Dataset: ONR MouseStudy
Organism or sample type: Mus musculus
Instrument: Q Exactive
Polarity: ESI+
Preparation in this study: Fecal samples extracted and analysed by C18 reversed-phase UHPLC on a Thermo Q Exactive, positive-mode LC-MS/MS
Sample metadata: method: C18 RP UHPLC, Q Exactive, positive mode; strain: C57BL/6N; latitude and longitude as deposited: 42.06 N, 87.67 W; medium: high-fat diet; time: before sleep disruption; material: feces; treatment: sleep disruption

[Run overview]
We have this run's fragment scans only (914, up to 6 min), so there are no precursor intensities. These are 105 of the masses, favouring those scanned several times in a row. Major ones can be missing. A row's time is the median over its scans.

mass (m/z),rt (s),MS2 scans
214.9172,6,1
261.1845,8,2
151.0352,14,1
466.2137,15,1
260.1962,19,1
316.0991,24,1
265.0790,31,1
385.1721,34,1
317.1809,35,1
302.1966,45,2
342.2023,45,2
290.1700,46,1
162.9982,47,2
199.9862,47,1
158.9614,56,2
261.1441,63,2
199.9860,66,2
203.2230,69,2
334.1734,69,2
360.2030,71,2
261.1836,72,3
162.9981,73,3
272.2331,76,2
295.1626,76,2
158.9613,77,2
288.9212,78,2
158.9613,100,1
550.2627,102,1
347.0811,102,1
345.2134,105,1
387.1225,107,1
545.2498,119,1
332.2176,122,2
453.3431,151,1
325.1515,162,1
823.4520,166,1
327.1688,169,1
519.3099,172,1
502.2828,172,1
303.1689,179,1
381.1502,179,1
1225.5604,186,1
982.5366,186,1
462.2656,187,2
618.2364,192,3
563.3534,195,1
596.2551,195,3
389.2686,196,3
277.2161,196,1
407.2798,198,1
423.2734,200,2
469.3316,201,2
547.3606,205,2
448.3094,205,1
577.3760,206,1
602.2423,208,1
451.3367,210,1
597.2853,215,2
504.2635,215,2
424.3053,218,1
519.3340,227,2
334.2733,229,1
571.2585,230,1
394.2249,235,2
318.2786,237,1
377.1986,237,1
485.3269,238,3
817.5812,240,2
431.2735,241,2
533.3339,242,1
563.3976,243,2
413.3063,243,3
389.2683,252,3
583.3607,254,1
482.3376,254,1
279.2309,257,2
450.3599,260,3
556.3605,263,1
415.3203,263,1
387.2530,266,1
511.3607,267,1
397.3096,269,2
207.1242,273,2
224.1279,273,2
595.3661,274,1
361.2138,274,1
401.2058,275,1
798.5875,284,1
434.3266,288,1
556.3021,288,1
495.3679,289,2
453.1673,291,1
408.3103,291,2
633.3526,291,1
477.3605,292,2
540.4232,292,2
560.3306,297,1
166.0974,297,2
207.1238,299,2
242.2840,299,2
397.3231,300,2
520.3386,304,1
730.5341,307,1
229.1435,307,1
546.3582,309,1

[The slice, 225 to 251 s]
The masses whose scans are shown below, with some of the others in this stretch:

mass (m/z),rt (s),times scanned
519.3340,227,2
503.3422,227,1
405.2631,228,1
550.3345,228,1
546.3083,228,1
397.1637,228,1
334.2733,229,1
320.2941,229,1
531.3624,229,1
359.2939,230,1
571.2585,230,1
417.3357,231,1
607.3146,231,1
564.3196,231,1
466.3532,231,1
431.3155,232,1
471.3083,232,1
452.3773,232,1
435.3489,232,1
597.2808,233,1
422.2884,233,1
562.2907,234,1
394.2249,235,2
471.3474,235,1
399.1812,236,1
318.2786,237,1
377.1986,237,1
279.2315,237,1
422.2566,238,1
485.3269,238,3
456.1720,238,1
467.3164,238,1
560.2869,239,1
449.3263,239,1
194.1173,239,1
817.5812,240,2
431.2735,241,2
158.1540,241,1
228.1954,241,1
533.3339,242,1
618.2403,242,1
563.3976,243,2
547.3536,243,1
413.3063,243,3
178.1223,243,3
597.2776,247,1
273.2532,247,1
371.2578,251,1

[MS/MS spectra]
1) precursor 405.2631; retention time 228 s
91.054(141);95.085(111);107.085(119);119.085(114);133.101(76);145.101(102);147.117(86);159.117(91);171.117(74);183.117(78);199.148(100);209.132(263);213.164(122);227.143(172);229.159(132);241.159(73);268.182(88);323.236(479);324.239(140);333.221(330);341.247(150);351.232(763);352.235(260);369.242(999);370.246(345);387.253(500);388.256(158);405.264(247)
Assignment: Level 3: C24H36O5 | [M+H]+ | 3a-7,12-diketo-cholanic-acid or isomer | CC(CCC(=O)O)C1CCC2C3C(=O)CC4CC(O)CCC4(C)C3CC(=O)C12C The spectrum does not separate it from CC(CCC(=O)O)C1CCC2C3C(=O)C(=O)C4CC(O)CCC4(C)C3CCC12C.
Annotated peaks:
- 405.264 = C24H37O5+ (precursor)
- 387.253 = C24H35O4+ (loss of H2O)
- 369.242 = C24H33O3+ (loss of 2 H2O)
- 351.232 = C24H31O2+ (loss of 3 H2O)
- 341.247 = C23H33O2+ (loss of CH2O2 + H2O)
- 333.221 = C24H29O+
- 323.236 = C23H31O+
- 199.148 = C15H19+
- 95.085 = C7H11+

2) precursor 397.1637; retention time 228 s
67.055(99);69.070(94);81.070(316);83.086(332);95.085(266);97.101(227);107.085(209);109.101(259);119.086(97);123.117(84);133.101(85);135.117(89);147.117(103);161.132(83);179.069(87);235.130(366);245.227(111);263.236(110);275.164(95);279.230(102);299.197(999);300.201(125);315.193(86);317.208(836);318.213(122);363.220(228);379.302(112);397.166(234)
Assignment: C18H30NaO6S+; most likely C18H30O6S as [M+Na]+. No structure assigned.
Annotated peaks:
- 397.166 = C18H30NaO6S+ (precursor)
- 317.208 = C18H30NaO3+ (loss of SO3)
- 315.193 = C18H28NaO3+ (loss of H2O3S)
- 299.197 = C18H28NaO2+ (loss of H2O4S)
- 235.130 = C12H20NaO3+
- 179.069 = C10H11O3+
- 161.132 = C12H17+
- 147.117 = C11H15+
- 135.117 = C10H15+
- 133.101 = C10H13+
- 123.117 = C9H15+
- 119.086 = C9H11+
- 109.101 = C8H13+
- 107.085 = C8H11+
- 97.101 = C7H13+
- 95.085 = C7H11+
- 83.086 = C6H11+
- 81.070 = C6H9+
- 69.070 = C5H9+
- 67.055 = C5H7+

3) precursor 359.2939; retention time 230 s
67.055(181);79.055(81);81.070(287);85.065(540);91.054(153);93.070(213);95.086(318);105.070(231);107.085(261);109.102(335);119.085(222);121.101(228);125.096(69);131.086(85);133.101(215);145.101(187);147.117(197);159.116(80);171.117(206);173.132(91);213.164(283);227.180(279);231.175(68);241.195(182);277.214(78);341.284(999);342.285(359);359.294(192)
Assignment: The ion is C24H39O2+.
Annotated peaks:
- 359.294 = C24H39O2+ (precursor)
- 341.284 = C24H37O+ (loss of H2O)
- 241.195 = C18H25+
- 231.175 = C16H23O+
- 227.180 = C17H23+
- 213.164 = C16H21+
- 173.132 = C13H17+
- 171.117 = C13H15+
- 159.116 = C12H15+
- 147.117 = C11H15+
- 145.101 = C11H13+
- 133.101 = C10H13+
- 131.086 = C10H11+
- 125.096 = C8H13O+
- 121.101 = C9H13+
- 119.085 = C9H11+
- 109.102 = C8H13+
- 107.085 = C8H11+
- 105.070 = C8H9+
- 95.086 = C7H11+
- 93.070 = C7H9+
- 91.054 = C7H7+
- 85.065 = C5H9O+
- 81.070 = C6H9+
- 79.055 = C6H7+
- 67.055 = C5H7+
Ranked candidates:
- 17% CC(CCCO)C1CCC2=C3CCC4CC(O)CCC4(C)C3CC(O)C21C as [M+H-H2O]+
- 7% 5beta-Cholane-3alpha,7alpha,12alpha,24-tetrol, CC(CCCO)C1CCC2C3C(O)CC4CC(O)CCC4(C)C3CC(O)C12C as [M+H-2H2O]+
- 76% other

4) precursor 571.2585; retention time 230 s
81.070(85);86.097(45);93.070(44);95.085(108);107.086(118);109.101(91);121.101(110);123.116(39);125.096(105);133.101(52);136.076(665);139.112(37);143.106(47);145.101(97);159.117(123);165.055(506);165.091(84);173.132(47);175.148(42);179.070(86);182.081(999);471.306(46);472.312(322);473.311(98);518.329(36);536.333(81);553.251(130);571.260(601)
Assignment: Neutral losses: H2O to 553.251. Formula candidates: C37H35N2O4+, score 0.56. Top candidate: [M+H]+ of C37H34N2O4. Assuming C37H35N2O4+: fragment formulas: 553.251 C37H33N2O3+, 182.081 C9H12NO3+, 179.070 C10H11O3+, 175.148 C13H19+, 173.132 C13H17+, 165.091 C10H13O2+, 165.055 C9H9O3+, 159.117 C12H15+, 145.101 C11H13+, 143.106 C8H15O2+, 136.076 C8H10NO+, 133.101 C10H13+, 125.096 C8H13O+, 121.101 C9H13+, 109.101 C8H13+, 107.086 C8H11+, 95.085 C7H11+, 93.070 C7H9+, 86.097 C5H12N+, 81.070 C6H9+.

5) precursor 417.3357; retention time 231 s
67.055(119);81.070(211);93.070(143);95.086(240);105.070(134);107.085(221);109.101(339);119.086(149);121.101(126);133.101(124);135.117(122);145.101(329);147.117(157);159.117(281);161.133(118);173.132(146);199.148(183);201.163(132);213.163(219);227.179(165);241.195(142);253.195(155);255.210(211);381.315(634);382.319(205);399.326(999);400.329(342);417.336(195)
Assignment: The ion is C27H45O3+. Likely class: Steroids and steroid derivatives.
Annotated peaks:
- 417.336 = C27H45O3+ (precursor)
- 399.326 = C27H43O2+ (loss of H2O)
- 381.315 = C27H41O+ (loss of 2 H2O)
- 255.210 = C19H27+
- 241.195 = C18H25+
- 227.179 = C17H23+
- 213.163 = C16H21+
- 201.163 = C15H21+
- 199.148 = C15H19+
- 173.132 = C13H17+
- 161.133 = C12H17+
- 159.117 = C12H15+
- 147.117 = C11H15+
- 145.101 = C11H13+
- 135.117 = C10H15+
- 133.101 = C10H13+
- 121.101 = C9H13+
- 119.086 = C9H11+
- 109.101 = C8H13+
- 107.085 = C8H11+
- 105.070 = C8H9+
- 95.086 = C7H11+
- 93.070 = C7H9+
- 81.070 = C6H9+
- 67.055 = C5H7+

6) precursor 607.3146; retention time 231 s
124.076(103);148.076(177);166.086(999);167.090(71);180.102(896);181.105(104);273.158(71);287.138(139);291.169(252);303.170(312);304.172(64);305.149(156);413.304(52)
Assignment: C33H43N4O7+; most likely C33H42N4O7 as [M+H]+. No structure assigned.
Annotated peaks:
- 305.149 = C16H21N2O4+
- 303.170 = C17H23N2O3+
- 291.169 = C16H23N2O3+
- 287.138 = C16H19N2O3+
- 273.158 = C16H21N2O2+
- 180.102 = C10H14NO2+
- 166.086 = C9H12NO2+
- 148.076 = C9H10NO+
- 124.076 = C7H10NO+

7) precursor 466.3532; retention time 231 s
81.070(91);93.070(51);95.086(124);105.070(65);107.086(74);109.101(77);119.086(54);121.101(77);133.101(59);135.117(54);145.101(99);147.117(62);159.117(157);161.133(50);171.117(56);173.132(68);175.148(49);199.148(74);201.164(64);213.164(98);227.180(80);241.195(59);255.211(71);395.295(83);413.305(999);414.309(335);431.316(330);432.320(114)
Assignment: C27H48NO5+; most likely C27H44O5 as [M+NH4]+. No structure assigned.
Annotated peaks:
- 431.316 = C27H43O4+ (loss of H2O + NH3)
- 413.305 = C27H41O3+ (loss of 2 H2O + NH3)
- 395.295 = C27H39O2+
- 255.211 = C19H27+
- 241.195 = C18H25+
- 227.180 = C17H23+
- 213.164 = C16H21+
- 201.164 = C15H21+
- 199.148 = C15H19+
- 175.148 = C13H19+
- 173.132 = C13H17+
- 171.117 = C13H15+
- 161.133 = C12H17+
- 159.117 = C12H15+
- 147.117 = C11H15+
- 145.101 = C11H13+
- 135.117 = C10H15+
- 133.101 = C10H13+
- 121.101 = C9H13+
- 119.086 = C9H11+
- 109.101 = C8H13+
- 107.086 = C8H11+
- 105.070 = C8H9+
- 95.086 = C7H11+
- 93.070 = C7H9+
- 81.070 = C6H9+
Ranked candidates for C27H44O5 [M+NH4]+:
- 15% CC(=CCCC(C)C1CCC2C3C(O)CC4CC(O)CCC4(C)C3CC(O)C12C)C(=O)O
- 7% CC(CCC(O)C(C)C(=O)O)C1CCC2C3C(O)C=C4CC(O)CCC4(C)C3CCC12C
- 78% other

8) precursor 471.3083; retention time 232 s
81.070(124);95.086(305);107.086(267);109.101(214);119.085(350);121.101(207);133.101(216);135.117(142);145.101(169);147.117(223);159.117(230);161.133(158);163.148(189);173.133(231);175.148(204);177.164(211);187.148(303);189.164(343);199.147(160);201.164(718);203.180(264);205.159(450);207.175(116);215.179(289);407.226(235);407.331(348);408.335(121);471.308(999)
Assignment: Appears at about the same time as scan 7, and together they fit one molecule, C27H44O5, as [M+NH4]+ there and [M+Na]+ here. That would make the ion C27H44NaO5+.
Annotated peaks:
- 471.308 = C27H44NaO5+ (precursor)
- 215.179 = C16H23+
- 207.175 = C14H23O+
- 205.159 = C14H21O+
- 203.180 = C15H23+
- 201.164 = C15H21+
- 199.147 = C15H19+
- 189.164 = C14H21+
- 187.148 = C14H19+
- 177.164 = C13H21+
- 175.148 = C13H19+
- 173.133 = C13H17+
- 163.148 = C12H19+
- 161.133 = C12H17+
- 159.117 = C12H15+
- 147.117 = C11H15+
- 145.101 = C11H13+
- 135.117 = C10H15+
- 133.101 = C10H13+
- 121.101 = C9H13+
- 119.085 = C9H11+
- 109.101 = C8H13+
- 107.086 = C8H11+
- 95.086 = C7H11+
- 81.070 = C6H9+

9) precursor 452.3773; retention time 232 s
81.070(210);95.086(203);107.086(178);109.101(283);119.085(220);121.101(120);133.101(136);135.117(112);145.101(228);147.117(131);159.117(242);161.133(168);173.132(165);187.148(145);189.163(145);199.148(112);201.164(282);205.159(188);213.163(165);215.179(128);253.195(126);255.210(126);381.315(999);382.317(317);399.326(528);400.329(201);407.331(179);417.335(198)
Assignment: C27H50NO4+; most likely C27H46O4 as [M+NH4]+. No structure assigned. Likely class: Steroids and steroid derivatives.
Annotated peaks:
- 417.335 = C27H45O3+ (loss of H2O + NH3)
- 399.326 = C27H43O2+ (loss of 2 H2O + NH3)
- 381.315 = C27H41O+
- 215.179 = C16H23+
- 213.163 = C16H21+
- 205.159 = C14H21O+
- 201.164 = C15H21+
- 199.148 = C15H19+
- 189.163 = C14H21+
- 187.148 = C14H19+
- 173.132 = C13H17+
- 161.133 = C12H17+
- 159.117 = C12H15+
- 147.117 = C11H15+
- 145.101 = C11H13+
- 135.117 = C10H15+
- 133.101 = C10H13+
- 121.101 = C9H13+
- 119.085 = C9H11+
- 109.101 = C8H13+
- 107.086 = C8H11+
- 95.086 = C7H11+
- 81.070 = C6H9+

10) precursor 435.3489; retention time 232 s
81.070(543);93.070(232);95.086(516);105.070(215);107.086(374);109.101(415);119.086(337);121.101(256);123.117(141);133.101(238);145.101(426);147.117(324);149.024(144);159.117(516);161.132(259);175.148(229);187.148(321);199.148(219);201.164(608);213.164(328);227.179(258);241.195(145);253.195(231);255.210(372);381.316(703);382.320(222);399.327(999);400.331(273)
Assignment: Appears at about the same time as scan 9, and together they fit one molecule, C27H46O4, as [M+NH4]+ there and [M+H]+ here. So this ion is probably C27H47O4+.
Annotated peaks:
- 399.327 = C27H43O2+ (loss of 2 H2O)
- 381.316 = C27H41O+ (loss of 3 H2O)
- 227.179 = C17H23+
- 213.164 = C16H21+
- 201.164 = C15H21+
- 199.148 = C15H19+
- 187.148 = C14H19+
- 175.148 = C13H19+
- 161.132 = C12H17+
- 159.117 = C12H15+
- 149.024 = C8H5O3+
- 147.117 = C11H15+
- 145.101 = C11H13+
- 133.101 = C10H13+
- 123.117 = C9H15+
- 121.101 = C9H13+
- 119.086 = C9H11+
- 109.101 = C8H13+
- 107.086 = C8H11+
- 105.070 = C8H9+
- 95.086 = C7H11+
- 93.070 = C7H9+
- 81.070 = C6H9+

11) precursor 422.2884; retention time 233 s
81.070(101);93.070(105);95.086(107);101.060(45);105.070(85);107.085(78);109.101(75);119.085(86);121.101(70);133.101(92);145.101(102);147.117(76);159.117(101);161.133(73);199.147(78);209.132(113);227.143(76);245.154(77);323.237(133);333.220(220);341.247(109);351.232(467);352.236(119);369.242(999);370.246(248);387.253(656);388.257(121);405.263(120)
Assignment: Tentatively 3a-7,12-diketo-cholanic-acid, CC(CCC(=O)O)C1CCC2C3C(=O)CC4CC(O)CCC4(C)C3CC(=O)C12C or a related isomer (C24H36O5, [M+NH4]+).
Annotated peaks:
- 405.263 = C24H37O5+ (loss of NH3)
- 387.253 = C24H35O4+ (loss of H2O + NH3)
- 369.242 = C24H33O3+ (loss of 2 H2O + NH3)
- 351.232 = C24H31O2+
- 341.247 = C23H33O2+
- 333.220 = C24H29O+
- 323.237 = C23H31O+
- 245.154 = C16H21O2+
- 227.143 = C16H19O+
- 209.132 = C16H17+
- 199.147 = C15H19+
- 161.133 = C12H17+
- 159.117 = C12H15+
- 147.117 = C11H15+
- 145.101 = C11H13+
- 133.101 = C10H13+
- 121.101 = C9H13+
- 119.085 = C9H11+
- 109.101 = C8H13+
- 107.085 = C8H11+
- 105.070 = C8H9+
- 101.060 = C5H9O2+
- 95.086 = C7H11+
- 93.070 = C7H9+
- 81.070 = C6H9+
Ranked candidates for C24H36O5 [M+NH4]+:
- 34% 3a-7,12-diketo-cholanic-acid, CC(CCC(=O)O)C1CCC2C3C(=O)CC4CC(O)CCC4(C)C3CC(=O)C12C
- 5% 3alpha-Hydroxy-1,7-dioxo-5beta-cholan-24-oic Acid, CC(CCC(=O)O)C1CCC2C3C(=O)CC4CC(O)CC(=O)C4(C)C3CCC12C
- 3% CC(CCC(=O)O)C1CCC2C3CC(=O)C4CC(=O)CCC4(C)C3CC(O)C12C
- 58% other

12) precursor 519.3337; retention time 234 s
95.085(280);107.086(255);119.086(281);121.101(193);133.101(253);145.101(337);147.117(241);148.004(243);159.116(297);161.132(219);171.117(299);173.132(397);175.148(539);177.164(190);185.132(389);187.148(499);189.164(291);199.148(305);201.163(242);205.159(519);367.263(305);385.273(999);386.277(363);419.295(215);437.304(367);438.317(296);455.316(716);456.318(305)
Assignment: Best ion formula, uncertain: C30H47O7+.
Annotated peaks:
- 455.316 = C29H43O4+ (loss of CH2O2 + H2O)
- 437.304 = C29H41O3+
- 419.295 = C29H39O2+
- 385.273 = C25H37O3+
- 367.263 = C25H35O2+
- 205.159 = C14H21O+
- 201.163 = C15H21+
- 199.148 = C15H19+
- 189.164 = C14H21+
- 187.148 = C14H19+
- 185.132 = C14H17+
- 177.164 = C13H21+
- 175.148 = C13H19+
- 173.132 = C13H17+
- 171.117 = C13H15+
- 161.132 = C12H17+
- 159.116 = C12H15+
- 147.117 = C11H15+
- 145.101 = C11H13+
- 133.101 = C10H13+
- 121.101 = C9H13+
- 119.086 = C9H11+
- 107.086 = C8H11+
- 95.085 = C7H11+

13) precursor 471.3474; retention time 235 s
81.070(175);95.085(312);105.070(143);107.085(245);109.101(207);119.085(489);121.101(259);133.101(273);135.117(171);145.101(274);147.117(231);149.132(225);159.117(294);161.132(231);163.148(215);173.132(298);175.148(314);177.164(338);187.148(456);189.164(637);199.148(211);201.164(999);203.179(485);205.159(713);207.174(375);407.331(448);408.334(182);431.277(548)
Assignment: The ion is C30H47O4+. Likely class: Prenol lipids.
Annotated peaks:
- 407.331 = C29H43O+ (loss of CH2O2 + H2O)
- 207.174 = C14H23O+
- 205.159 = C14H21O+
- 203.179 = C15H23+
- 201.164 = C15H21+
- 199.148 = C15H19+
- 189.164 = C14H21+
- 187.148 = C14H19+
- 177.164 = C13H21+
- 175.148 = C13H19+
- 173.132 = C13H17+
- 163.148 = C12H19+
- 161.132 = C12H17+
- 159.117 = C12H15+
- 149.132 = C11H17+
- 147.117 = C11H15+
- 145.101 = C11H13+
- 135.117 = C10H15+
- 133.101 = C10H13+
- 121.101 = C9H13+
- 119.085 = C9H11+
- 109.101 = C8H13+
- 107.085 = C8H11+
- 105.070 = C8H9+
- 95.085 = C7H11+
- 81.070 = C6H9+

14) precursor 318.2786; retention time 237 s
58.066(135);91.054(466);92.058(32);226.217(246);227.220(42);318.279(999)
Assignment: C21H36NO+; most likely C21H36NO as [M]+. No structure assigned. Likely class: Benzene and substituted derivatives.
Annotated peaks:
- 318.279 = C21H36NO+ (precursor)
- 226.217 = C14H28NO+ (loss of C7H8)
- 91.054 = C7H7+
- 58.066 = C3H8N+
Ranked candidates for C21H36NO [M]+:
- 23% CC(=O)CCCCCCCCCC[N+](C)(C)Cc1ccccc1 (in silico)
- 77% other

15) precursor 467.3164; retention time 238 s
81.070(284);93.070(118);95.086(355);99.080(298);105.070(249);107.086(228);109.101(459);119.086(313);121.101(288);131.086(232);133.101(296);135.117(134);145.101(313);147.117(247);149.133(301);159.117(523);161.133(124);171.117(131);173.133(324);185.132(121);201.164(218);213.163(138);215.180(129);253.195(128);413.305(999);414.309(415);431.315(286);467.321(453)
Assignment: The ion is C30H43O4+. Another ion of the same compound would help confirm this.
Annotated peaks:
- 467.321 = C30H43O4+ (precursor)
- 413.305 = C27H41O3+ (loss of C3H2O)
- 253.195 = C19H25+
- 215.180 = C16H23+
- 213.163 = C16H21+
- 201.164 = C15H21+
- 185.132 = C14H17+
- 173.133 = C13H17+
- 171.117 = C13H15+
- 161.133 = C12H17+
- 159.117 = C12H15+
- 149.133 = C11H17+
- 147.117 = C11H15+
- 145.101 = C11H13+
- 135.117 = C10H15+
- 133.101 = C10H13+
- 131.086 = C10H11+
- 121.101 = C9H13+
- 119.086 = C9H11+
- 109.101 = C8H13+
- 107.086 = C8H11+
- 105.070 = C8H9+
- 99.080 = C6H11O+
- 95.086 = C7H11+
- 93.070 = C7H9+
- 81.070 = C6H9+

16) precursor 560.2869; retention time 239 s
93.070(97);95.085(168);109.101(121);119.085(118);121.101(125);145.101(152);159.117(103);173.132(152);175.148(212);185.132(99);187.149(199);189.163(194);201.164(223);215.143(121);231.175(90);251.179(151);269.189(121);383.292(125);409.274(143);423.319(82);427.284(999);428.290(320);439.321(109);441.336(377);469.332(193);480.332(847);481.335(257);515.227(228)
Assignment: Neutral losses: C2H7N to 515.227, SO3 to 480.332. Low-mass fragments fit 173.132 C13H17+, 159.117 C12H15+, 145.101 C11H13+, 121.101 C9H13+, 119.085 C9H11+, 109.101 C8H13+, 95.085 C7H11+, 93.070 C7H9+.

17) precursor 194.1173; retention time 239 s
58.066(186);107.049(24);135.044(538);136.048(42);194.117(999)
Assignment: Tentatively (4-carboxyphenyl)methyl-trimethylazanium, C[N+](C)(C)Cc1ccc(C(=O)O)cc1 (C11H16NO2, [M]+).
Annotated peaks:
- 194.117 = C11H16NO2+ (precursor)
- 135.044 = C8H7O2+ (loss of C3H9N)
- 107.049 = C7H7O+ (loss of C4H9NO)
- 58.066 = C3H8N+
Ranked candidates for C11H16NO2 [M]+:
- 57% (4-carboxyphenyl)methyl-trimethylazanium, C[N+](C)(C)Cc1ccc(C(=O)O)cc1
- 6% (3-carboxyphenyl)methyl-trimethylazanium, C[N+](C)(C)Cc1cccc(C(=O)O)c1
- 37% other

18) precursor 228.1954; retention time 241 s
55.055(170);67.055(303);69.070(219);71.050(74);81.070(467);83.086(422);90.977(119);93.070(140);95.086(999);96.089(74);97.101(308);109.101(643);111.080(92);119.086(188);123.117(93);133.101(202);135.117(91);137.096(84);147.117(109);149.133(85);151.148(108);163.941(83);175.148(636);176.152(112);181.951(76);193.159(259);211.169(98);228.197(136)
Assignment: The ion is C13H26NO2+.
Annotated peaks:
- 228.197 = C13H26NO2+ (precursor)
- 211.169 = C13H23O2+ (loss of NH3)
- 193.159 = C13H21O+ (loss of H2O + NH3)
- 175.148 = C13H19+ (loss of 2 H2O + NH3)
- 151.148 = C11H19+ (loss of C2H7NO2)
- 149.133 = C11H17+
- 147.117 = C11H15+
- 135.117 = C10H15+
- 133.101 = C10H13+
- 123.117 = C9H15+
- 119.086 = C9H11+
- 111.080 = C7H11O+
- 109.101 = C8H13+
- 97.101 = C7H13+
- 95.086 = C7H11+
- 93.070 = C7H9+
- 83.086 = C6H11+
- 81.070 = C6H9+
- 71.050 = C4H7O+
- 69.070 = C5H9+
- 67.055 = C5H7+
- 55.055 = C4H7+

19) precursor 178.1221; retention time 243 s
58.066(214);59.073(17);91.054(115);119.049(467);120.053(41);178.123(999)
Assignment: The ion is C11H16NO+.
Annotated peaks:
- 178.123 = C11H16NO+ (precursor)
- 119.049 = C8H7O+ (loss of C3H9N)
- 91.054 = C7H7+ (loss of C4H9NO)
- 58.066 = C3H8N+
Ranked candidates for C11H16NO [M]+:
- 34% (3-formylphenyl)methyl-trimethylazanium, C[N+](C)(C)Cc1cccc(C=O)c1
- 27% (2-formylphenyl)methyl-trimethylazanium, C[N+](C)(C)Cc1ccccc1C=O
- 16% trimethyl(phenacyl)azanium, C[N+](C)(C)CC(=O)c1ccccc1
- 4% (4-formylphenyl)methyl-trimethylazanium, C[N+](C)(C)Cc1ccc(C=O)cc1
- 19% other

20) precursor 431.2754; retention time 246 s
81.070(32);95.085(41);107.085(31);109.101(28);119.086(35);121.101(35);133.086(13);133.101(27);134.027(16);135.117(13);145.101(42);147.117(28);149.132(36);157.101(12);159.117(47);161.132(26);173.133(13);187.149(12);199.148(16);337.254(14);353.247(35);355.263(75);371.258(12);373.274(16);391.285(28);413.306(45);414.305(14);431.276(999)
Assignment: cholic acid, CC(CCC(=O)O)C1CCC2C3C(O)CC4CC(O)CCC4(C)C3CC(O)C12C or a close isomer (C24H40O5, [M+Na]+). Another ion of the same compound would help confirm this.
Annotated peaks:
- 431.276 = C24H40NaO5+ (precursor)
- 337.254 = C24H33O+
- 199.148 = C15H19+
- 187.149 = C14H19+
- 173.133 = C13H17+
- 161.132 = C12H17+
- 159.117 = C12H15+
- 157.101 = C12H13+
- 149.132 = C11H17+
- 147.117 = C11H15+
- 145.101 = C11H13+
- 135.117 = C10H15+
- 133.101 = C10H13+
- 121.101 = C9H13+
- 119.086 = C9H11+
- 109.101 = C8H13+
- 107.085 = C8H11+
- 95.085 = C7H11+
- 81.070 = C6H9+

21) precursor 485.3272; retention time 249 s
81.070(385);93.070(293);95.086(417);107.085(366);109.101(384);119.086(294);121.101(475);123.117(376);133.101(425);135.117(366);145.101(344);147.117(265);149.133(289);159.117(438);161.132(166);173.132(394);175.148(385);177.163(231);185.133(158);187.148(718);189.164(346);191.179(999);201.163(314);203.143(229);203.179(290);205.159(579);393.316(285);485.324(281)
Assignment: Level 3: related to the [M+H-H2O]+ ion of Asiatic Acid, CC1CCC2(C(=O)O)CCC3(C)C(=CCC4C5(C)CC(O)C(O)C(C)(CO)C5CCC43C)C2C1C, with +O -H2 (+13.9793 Da). Ion formula C30H45O5+. The link is tentative.
Annotated peaks:
- 485.324 = C30H45O5+ (precursor)
- 205.159 = C14H21O+
- 203.179 = C15H23+
- 203.143 = C14H19O+
- 201.163 = C15H21+
- 191.179 = C14H23+
- 189.164 = C14H21+
- 187.148 = C14H19+
- 177.163 = C13H21+
- 175.148 = C13H19+
- 173.132 = C13H17+
- 161.132 = C12H17+
- 159.117 = C12H15+
- 149.133 = C11H17+
- 147.117 = C11H15+
- 145.101 = C11H13+
- 135.117 = C10H15+
- 133.101 = C10H13+
- 121.101 = C9H13+
- 119.086 = C9H11+
- 109.101 = C8H13+
- 107.085 = C8H11+
- 95.086 = C7H11+
- 93.070 = C7H9+
- 81.070 = C6H9+

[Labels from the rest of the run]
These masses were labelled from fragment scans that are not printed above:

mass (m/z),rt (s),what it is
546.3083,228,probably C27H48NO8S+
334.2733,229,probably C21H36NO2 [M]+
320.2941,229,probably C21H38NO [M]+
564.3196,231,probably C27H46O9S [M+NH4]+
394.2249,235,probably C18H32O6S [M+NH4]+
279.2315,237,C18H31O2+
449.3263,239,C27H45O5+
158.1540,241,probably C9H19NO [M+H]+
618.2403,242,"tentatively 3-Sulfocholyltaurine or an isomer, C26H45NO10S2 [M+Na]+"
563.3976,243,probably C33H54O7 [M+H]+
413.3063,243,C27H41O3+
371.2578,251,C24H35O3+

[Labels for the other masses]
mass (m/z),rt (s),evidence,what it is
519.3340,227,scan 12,tentatively C30H47O7+
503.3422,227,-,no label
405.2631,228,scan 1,"tentatively 3a-7,12-diketo-cholanic-acid or an isomer, C24H36O5 [M+H]+"
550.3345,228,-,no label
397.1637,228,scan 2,probably C18H30O6S [M+Na]+
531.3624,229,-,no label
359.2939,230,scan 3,C24H39O2+
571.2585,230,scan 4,no label
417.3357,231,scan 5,C27H45O3+
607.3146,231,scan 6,probably C33H42N4O7 [M+H]+
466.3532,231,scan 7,probably C27H44O5 [M+NH4]+
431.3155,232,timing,probably [M+H-H2O]+ of the molecule that gives 466.3532 (C27H44O5)
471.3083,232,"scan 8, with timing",probably [M+Na]+ of the molecule that gives 466.3532 (C27H44O5)
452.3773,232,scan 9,probably C27H46O4 [M+NH4]+
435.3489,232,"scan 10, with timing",probably [M+H]+ of the molecule that gives 452.3773 (C27H46O4)
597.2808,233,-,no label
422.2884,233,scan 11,"tentatively 3a-7,12-diketo-cholanic-acid or an isomer, C24H36O5 [M+NH4]+"
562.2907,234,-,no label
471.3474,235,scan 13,C30H47O4+
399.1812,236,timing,probably [M+Na]+ of the molecule that gives 394.2249 (C18H32O6S)
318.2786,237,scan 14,probably C21H36NO [M]+
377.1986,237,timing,probably [M+H]+ of the molecule that gives 394.2249 (C18H32O6S)
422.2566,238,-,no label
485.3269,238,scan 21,C30H45O5+
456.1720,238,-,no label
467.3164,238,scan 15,probably C30H43O4+
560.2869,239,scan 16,no label
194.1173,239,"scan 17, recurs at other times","tentatively (4-carboxyphenyl)methyl-trimethylazanium, C11H16NO2 [M]+, usually a lab contaminant (perhaps background, or a peak's tail)"
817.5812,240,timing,probably [2M+H]+ of the molecule that gives 431.2735 (likely cholic acid or an isomer)
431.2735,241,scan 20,"likely cholic acid or an isomer, C24H40O5 [M+Na]+"
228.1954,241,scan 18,C13H26NO2+
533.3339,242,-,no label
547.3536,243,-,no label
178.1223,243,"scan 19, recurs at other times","C11H16NO+ (perhaps background, or a peak's tail)"
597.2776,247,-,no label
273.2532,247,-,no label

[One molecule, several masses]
- At 231 s, 3 masses probably come from one molecule, C27H44O5: 466.3532 [M+NH4]+, 471.3083 [M+Na]+ and 431.3155 [M+H-H2O]+.
- At 232 s, 2 masses probably come from one molecule, C27H46O4: 452.3773 [M+NH4]+ and 435.3489 [M+H]+.
- At 235 s, 3 masses probably come from one molecule, C18H32O6S: 394.2249 [M+NH4]+, 377.1986 [M+H]+ and 399.1812 [M+Na]+.
- At 241 s, 2 masses probably come from one molecule, likely cholic acid or an isomer (C24H40O5): 431.2735 [M+Na]+ and 817.5812 [2M+H]+.